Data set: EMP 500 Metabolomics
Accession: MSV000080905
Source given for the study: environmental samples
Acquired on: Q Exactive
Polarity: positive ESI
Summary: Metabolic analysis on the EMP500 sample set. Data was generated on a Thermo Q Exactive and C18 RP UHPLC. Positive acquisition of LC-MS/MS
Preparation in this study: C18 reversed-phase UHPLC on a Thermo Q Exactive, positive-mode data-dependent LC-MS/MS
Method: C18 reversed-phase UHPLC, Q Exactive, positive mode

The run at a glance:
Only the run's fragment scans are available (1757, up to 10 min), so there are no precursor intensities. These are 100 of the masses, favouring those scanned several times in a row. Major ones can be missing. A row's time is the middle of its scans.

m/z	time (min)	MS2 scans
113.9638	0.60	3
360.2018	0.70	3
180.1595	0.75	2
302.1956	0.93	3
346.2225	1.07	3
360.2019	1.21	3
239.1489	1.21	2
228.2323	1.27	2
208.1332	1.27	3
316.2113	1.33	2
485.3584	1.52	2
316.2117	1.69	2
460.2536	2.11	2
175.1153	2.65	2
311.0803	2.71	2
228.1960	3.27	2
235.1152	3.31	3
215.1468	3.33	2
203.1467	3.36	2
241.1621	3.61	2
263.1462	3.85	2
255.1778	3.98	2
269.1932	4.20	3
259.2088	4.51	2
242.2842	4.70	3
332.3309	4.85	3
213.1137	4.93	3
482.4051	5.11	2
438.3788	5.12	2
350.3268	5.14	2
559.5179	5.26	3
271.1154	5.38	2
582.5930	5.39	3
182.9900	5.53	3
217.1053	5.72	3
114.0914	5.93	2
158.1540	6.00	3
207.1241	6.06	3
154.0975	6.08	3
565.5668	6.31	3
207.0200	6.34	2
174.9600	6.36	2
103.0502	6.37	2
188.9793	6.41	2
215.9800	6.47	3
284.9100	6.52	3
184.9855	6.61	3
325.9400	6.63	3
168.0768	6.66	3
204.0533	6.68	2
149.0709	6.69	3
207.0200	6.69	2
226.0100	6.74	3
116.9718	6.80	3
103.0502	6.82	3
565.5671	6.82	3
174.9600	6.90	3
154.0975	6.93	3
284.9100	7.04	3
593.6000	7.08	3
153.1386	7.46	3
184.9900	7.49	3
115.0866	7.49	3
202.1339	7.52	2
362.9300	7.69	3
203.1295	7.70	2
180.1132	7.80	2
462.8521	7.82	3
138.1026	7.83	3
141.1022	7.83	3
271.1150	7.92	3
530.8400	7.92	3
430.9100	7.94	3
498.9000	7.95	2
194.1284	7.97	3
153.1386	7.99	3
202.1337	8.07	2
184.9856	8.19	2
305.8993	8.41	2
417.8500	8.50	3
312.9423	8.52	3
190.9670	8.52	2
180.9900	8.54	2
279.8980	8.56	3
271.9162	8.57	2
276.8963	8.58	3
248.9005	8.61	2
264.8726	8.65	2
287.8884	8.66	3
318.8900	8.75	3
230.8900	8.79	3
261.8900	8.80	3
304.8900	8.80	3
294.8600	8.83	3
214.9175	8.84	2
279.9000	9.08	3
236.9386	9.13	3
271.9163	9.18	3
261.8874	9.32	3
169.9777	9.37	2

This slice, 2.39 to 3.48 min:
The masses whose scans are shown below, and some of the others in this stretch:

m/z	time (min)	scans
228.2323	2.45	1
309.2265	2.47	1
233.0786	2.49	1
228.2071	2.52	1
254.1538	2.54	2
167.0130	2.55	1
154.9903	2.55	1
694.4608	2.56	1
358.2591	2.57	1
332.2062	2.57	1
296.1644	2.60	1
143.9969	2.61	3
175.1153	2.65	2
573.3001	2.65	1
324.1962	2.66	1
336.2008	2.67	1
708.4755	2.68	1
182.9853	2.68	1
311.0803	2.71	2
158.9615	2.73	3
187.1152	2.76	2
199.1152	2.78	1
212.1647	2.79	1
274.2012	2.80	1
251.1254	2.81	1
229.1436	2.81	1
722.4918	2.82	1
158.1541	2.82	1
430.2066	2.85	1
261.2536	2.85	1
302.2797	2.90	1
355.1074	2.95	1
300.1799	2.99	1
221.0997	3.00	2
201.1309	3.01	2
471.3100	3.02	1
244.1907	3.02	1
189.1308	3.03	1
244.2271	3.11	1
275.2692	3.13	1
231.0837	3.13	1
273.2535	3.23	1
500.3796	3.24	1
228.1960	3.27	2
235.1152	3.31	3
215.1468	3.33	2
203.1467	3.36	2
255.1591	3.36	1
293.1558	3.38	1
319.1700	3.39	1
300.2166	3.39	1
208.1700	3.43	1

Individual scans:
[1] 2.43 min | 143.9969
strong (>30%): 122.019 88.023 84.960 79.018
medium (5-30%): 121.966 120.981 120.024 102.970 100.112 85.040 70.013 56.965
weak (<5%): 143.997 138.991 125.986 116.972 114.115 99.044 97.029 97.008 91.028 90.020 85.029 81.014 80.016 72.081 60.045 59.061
Fragments with one fitting formula: 79.018 C5H3O+.

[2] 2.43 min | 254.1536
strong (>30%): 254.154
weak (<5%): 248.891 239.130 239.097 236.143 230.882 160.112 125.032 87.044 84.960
[M+H]+ of C17H19NO; best candidate, uncertain: Diphenylprolinol, OC(c1ccccc1)(c1ccccc1)C1CCCN1.

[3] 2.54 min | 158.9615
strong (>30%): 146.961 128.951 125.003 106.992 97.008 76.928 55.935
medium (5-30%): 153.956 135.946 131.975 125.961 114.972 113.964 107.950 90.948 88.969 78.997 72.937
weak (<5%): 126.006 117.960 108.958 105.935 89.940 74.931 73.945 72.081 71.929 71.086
Reads as salt cluster ion.

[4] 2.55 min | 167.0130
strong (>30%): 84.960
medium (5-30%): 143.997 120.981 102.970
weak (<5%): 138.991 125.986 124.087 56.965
Reads as calcium adduct ion (CaC5H7N2O2+).

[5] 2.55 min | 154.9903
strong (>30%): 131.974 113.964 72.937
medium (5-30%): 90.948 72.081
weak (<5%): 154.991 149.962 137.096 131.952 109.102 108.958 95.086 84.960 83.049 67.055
Reads as inorganic or metal-containing ion.

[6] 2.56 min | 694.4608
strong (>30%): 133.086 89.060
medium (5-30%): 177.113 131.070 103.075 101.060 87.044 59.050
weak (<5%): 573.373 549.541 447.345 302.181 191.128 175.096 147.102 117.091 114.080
Ion C31H68NO15+, likely [M+NH4]+ of C31H64O15; structure open. Likely class: Organooxygen compounds.
Peaks:
- 177.113 C8H17O4+
- 133.086 C6H13O3+
- 131.070 C6H11O3+
- 103.075 C5H11O2+
- 101.060 C5H9O2+
- 89.060 C4H9O2+
- 87.044 C4H7O2+
- 59.050 C3H7O+

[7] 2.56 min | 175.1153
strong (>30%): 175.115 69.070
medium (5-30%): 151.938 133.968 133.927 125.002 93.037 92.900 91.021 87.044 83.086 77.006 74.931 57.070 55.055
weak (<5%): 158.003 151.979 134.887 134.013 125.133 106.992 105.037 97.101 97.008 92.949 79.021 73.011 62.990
Tentative composition C9H19OS+.
Chance of each structure for C9H18OS [M+H]+:
- CCCCCCCCC=S=O (in silico) 0.13
- something else 0.87
Peaks:
- 175.115 precursor
- 125.133 C9H17+
- 105.037 C4H9OS+
- 97.101 C7H13+
- 93.037 C3H9OS+
- 91.021 C3H7OS+
- 83.086 C6H11+
- 79.021 C2H7OS+
- 77.006 C2H5OS+
- 73.011 C3H5S+
- 69.070 C5H9+
- 62.990 CH3OS+
- 57.070 C4H9+
- 55.055 C4H7+

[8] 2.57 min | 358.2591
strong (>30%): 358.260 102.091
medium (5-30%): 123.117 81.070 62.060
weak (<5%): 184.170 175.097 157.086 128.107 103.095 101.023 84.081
Tentative composition C19H36NO5+.
Chance of each structure for C19H35NO5 [M+H]+:
- CCCCOC(=O)CCC(=O)OC1CC(C)(C)N(CCO)C(C)(C)C1 (in silico) 0.12
- something else 0.88
Peaks:
- 358.260 precursor
- 128.107 C7H14NO+
- 123.117 C9H15+
- 102.091 C5H12NO+
- 101.023 C4H5O3+
- 81.070 C6H9+
- 62.060 C2H8NO+

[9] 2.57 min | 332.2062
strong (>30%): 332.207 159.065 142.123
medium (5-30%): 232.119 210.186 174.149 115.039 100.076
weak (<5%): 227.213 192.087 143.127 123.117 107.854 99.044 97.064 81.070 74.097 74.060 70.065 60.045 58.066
Tentative composition C16H30NO6+.
Peaks:
- 332.207 precursor
- 232.119 C10H18NO5+
- 210.186 C13H24NO+
- 192.087 C7H14NO5+
- 174.149 C9H20NO2+
- 159.065 C7H11O4+
- 142.123 C8H16NO+
- 123.117 C9H15+
- 115.039 C5H7O3+
- 100.076 C5H10NO+

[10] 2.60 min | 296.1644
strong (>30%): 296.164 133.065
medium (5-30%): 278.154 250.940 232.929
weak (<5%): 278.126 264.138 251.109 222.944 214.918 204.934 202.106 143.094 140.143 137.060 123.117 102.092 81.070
Ion C19H22NO2+, likely [M+H]+ of C19H21NO2; structure open.
Peaks:
- 296.164 precursor
- 278.154 C19H20NO+
- 133.065 C9H9O+
- 123.117 C9H15+

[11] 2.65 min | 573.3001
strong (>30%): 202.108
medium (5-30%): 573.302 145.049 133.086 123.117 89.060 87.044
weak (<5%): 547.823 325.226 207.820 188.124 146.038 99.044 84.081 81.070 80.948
Fragments with one fitting formula: 123.117 C9H15+, 89.060 C4H9O2+, 87.044 C4H7O2+.

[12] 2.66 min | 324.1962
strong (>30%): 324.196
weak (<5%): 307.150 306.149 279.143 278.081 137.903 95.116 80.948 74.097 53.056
Tentative composition C21H26NO2+. This scan alone may not settle the call.

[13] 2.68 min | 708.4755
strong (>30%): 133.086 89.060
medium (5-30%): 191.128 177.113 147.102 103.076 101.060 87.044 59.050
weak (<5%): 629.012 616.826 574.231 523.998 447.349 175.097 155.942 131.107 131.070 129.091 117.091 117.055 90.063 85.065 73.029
Ion C32H70NO15+, likely [M+NH4]+ of C32H66O15; structure open. Likely class: Organooxygen compounds.
Peaks:
- 191.128 C9H19O4+
- 177.113 C8H17O4+
- 147.102 C7H15O3+
- 133.086 C6H13O3+
- 103.076 C5H11O2+
- 101.060 C5H9O2+
- 89.060 C4H9O2+
- 87.044 C4H7O2+
- 59.050 C3H7O+

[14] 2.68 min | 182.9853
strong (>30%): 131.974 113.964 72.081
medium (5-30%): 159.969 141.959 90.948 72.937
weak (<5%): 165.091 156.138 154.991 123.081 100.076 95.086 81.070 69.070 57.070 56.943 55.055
Reads as iron adduct ion (FeC5H7N2O2+).

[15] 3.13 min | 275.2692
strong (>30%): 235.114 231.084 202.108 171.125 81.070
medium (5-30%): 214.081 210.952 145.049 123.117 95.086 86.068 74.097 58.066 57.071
Fragments with one fitting formula: 74.097 C4H12N+, 58.066 C3H8N+, 57.071 C4H9+.

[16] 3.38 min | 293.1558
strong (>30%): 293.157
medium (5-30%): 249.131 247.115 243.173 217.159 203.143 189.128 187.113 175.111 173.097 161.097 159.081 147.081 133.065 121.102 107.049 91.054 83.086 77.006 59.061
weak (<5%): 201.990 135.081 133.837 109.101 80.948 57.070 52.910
Precursor loses C2H6O to 247.115. Fragments with one fitting formula: 135.081 C9H11O+, 121.102 C9H13+, 109.101 C8H13+, 91.054 C7H7+, 83.086 C6H11+, 59.061 C2H7N2+, 57.070 C4H9+. Candidate ion formulas, none certain: C17H25O2S+ 0.41.

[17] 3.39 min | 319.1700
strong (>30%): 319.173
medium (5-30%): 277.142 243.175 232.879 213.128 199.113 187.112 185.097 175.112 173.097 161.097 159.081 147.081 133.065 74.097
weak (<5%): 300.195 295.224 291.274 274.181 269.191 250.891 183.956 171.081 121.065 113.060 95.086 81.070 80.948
Fragments with one fitting formula: 95.086 C7H11+, 81.070 C6H9+, 74.097 C4H12N+.

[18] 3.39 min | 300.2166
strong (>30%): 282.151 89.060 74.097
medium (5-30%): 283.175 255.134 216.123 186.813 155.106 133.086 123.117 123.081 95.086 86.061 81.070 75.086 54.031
The ion is C16H30NO4+. This scan alone may not settle the call.
Peaks:
- 216.123 C10H18NO4+
- 155.106 C9H15O2+
- 123.117 C9H15+
- 123.081 C8H11O+
- 95.086 C7H11+
- 81.070 C6H9+

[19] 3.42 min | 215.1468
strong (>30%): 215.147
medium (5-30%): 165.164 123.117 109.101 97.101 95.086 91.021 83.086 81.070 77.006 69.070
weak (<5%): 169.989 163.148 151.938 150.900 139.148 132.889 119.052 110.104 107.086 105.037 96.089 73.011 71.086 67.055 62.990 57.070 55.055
Tentative composition C12H23OS+.
Peaks:
- 215.147 precursor
- 165.164 C12H21+
- 163.148 C12H19+
- 139.148 C10H19+
- 123.117 C9H15+
- 119.052 C5H11OS+
- 109.101 C8H13+
- 107.086 C8H11+
- 105.037 C4H9OS+
- 97.101 C7H13+
- 95.086 C7H11+
- 91.021 C3H7OS+
- 83.086 C6H11+
- 81.070 C6H9+
- 77.006 C2H5OS+
- 71.086 C5H11+
- 69.070 C5H9+
- 67.055 C5H7+
- 62.990 CH3OS+
- 57.070 C4H9+
- 55.055 C4H7+

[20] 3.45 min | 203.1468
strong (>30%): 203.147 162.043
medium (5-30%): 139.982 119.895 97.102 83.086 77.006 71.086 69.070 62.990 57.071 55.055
Tentative composition C11H23OS+.
Chance of each structure for C11H22OS [M+H]+:
- CCCCCCCCCCC=S=O (in silico) 0.17
- something else 0.83
Peaks:
- 203.147 precursor
- 97.102 C7H13+
- 83.086 C6H11+
- 77.006 C2H5OS+
- 71.086 C5H11+
- 69.070 C5H9+
- 62.990 CH3OS+
- 57.071 C4H9+
- 55.055 C4H7+

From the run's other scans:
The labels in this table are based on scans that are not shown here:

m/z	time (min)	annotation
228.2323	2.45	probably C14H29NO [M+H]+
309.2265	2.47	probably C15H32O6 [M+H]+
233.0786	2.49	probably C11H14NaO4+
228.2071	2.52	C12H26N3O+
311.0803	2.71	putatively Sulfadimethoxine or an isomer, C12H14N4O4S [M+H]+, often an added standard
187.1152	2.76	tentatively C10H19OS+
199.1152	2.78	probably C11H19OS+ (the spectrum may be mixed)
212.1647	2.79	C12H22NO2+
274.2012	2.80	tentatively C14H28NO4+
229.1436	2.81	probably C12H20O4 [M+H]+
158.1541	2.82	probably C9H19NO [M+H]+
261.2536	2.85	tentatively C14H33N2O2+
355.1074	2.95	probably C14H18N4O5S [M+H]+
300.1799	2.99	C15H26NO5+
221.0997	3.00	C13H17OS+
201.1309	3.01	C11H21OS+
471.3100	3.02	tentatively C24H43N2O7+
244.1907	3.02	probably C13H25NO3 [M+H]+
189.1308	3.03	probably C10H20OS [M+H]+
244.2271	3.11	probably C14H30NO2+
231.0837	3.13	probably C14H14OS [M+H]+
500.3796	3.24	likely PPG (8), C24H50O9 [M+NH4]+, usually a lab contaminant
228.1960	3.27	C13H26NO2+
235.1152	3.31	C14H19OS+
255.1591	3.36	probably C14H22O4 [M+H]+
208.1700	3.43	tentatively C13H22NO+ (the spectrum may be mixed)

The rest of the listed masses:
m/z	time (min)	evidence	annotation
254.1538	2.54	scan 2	tentatively Diphenylprolinol, C17H19NO [M+H]+
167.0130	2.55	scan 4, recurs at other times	probably a calcium adduct ion (perhaps background, or a peak's tail)
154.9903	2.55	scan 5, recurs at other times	probably an inorganic or metal-containing ion (perhaps background, or a peak's tail)
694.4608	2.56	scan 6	probably C31H64O15 [M+NH4]+
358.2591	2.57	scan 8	tentatively C19H36NO5+
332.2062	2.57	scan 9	tentatively C16H30NO6+
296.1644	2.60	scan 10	probably C19H21NO2 [M+H]+
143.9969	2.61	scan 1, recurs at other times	unknown (perhaps background, or a peak's tail)
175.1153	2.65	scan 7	tentatively C9H19OS+
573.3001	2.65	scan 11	unknown
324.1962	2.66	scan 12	tentatively C21H26NO2+
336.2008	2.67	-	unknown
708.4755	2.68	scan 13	probably C32H66O15 [M+NH4]+
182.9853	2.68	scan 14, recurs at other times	probably an iron adduct ion (perhaps background, or a peak's tail)
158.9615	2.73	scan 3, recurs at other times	probably a salt cluster ion (perhaps background, or a peak's tail)
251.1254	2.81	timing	probably [M+Na]+ of the molecule that gives 229.1436 (C12H20O4)
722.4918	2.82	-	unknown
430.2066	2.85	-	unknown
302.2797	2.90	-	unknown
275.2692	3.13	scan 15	unknown
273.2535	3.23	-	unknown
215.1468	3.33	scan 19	tentatively C12H23OS+
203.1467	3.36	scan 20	tentatively C11H23OS+
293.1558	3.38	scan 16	unknown
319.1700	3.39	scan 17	unknown
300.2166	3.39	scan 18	probably C16H30NO4+

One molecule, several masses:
- At 2.81 min, 2 masses probably come from one molecule, C12H20O4: 229.1436 [M+H]+ and 251.1254 [M+Na]+.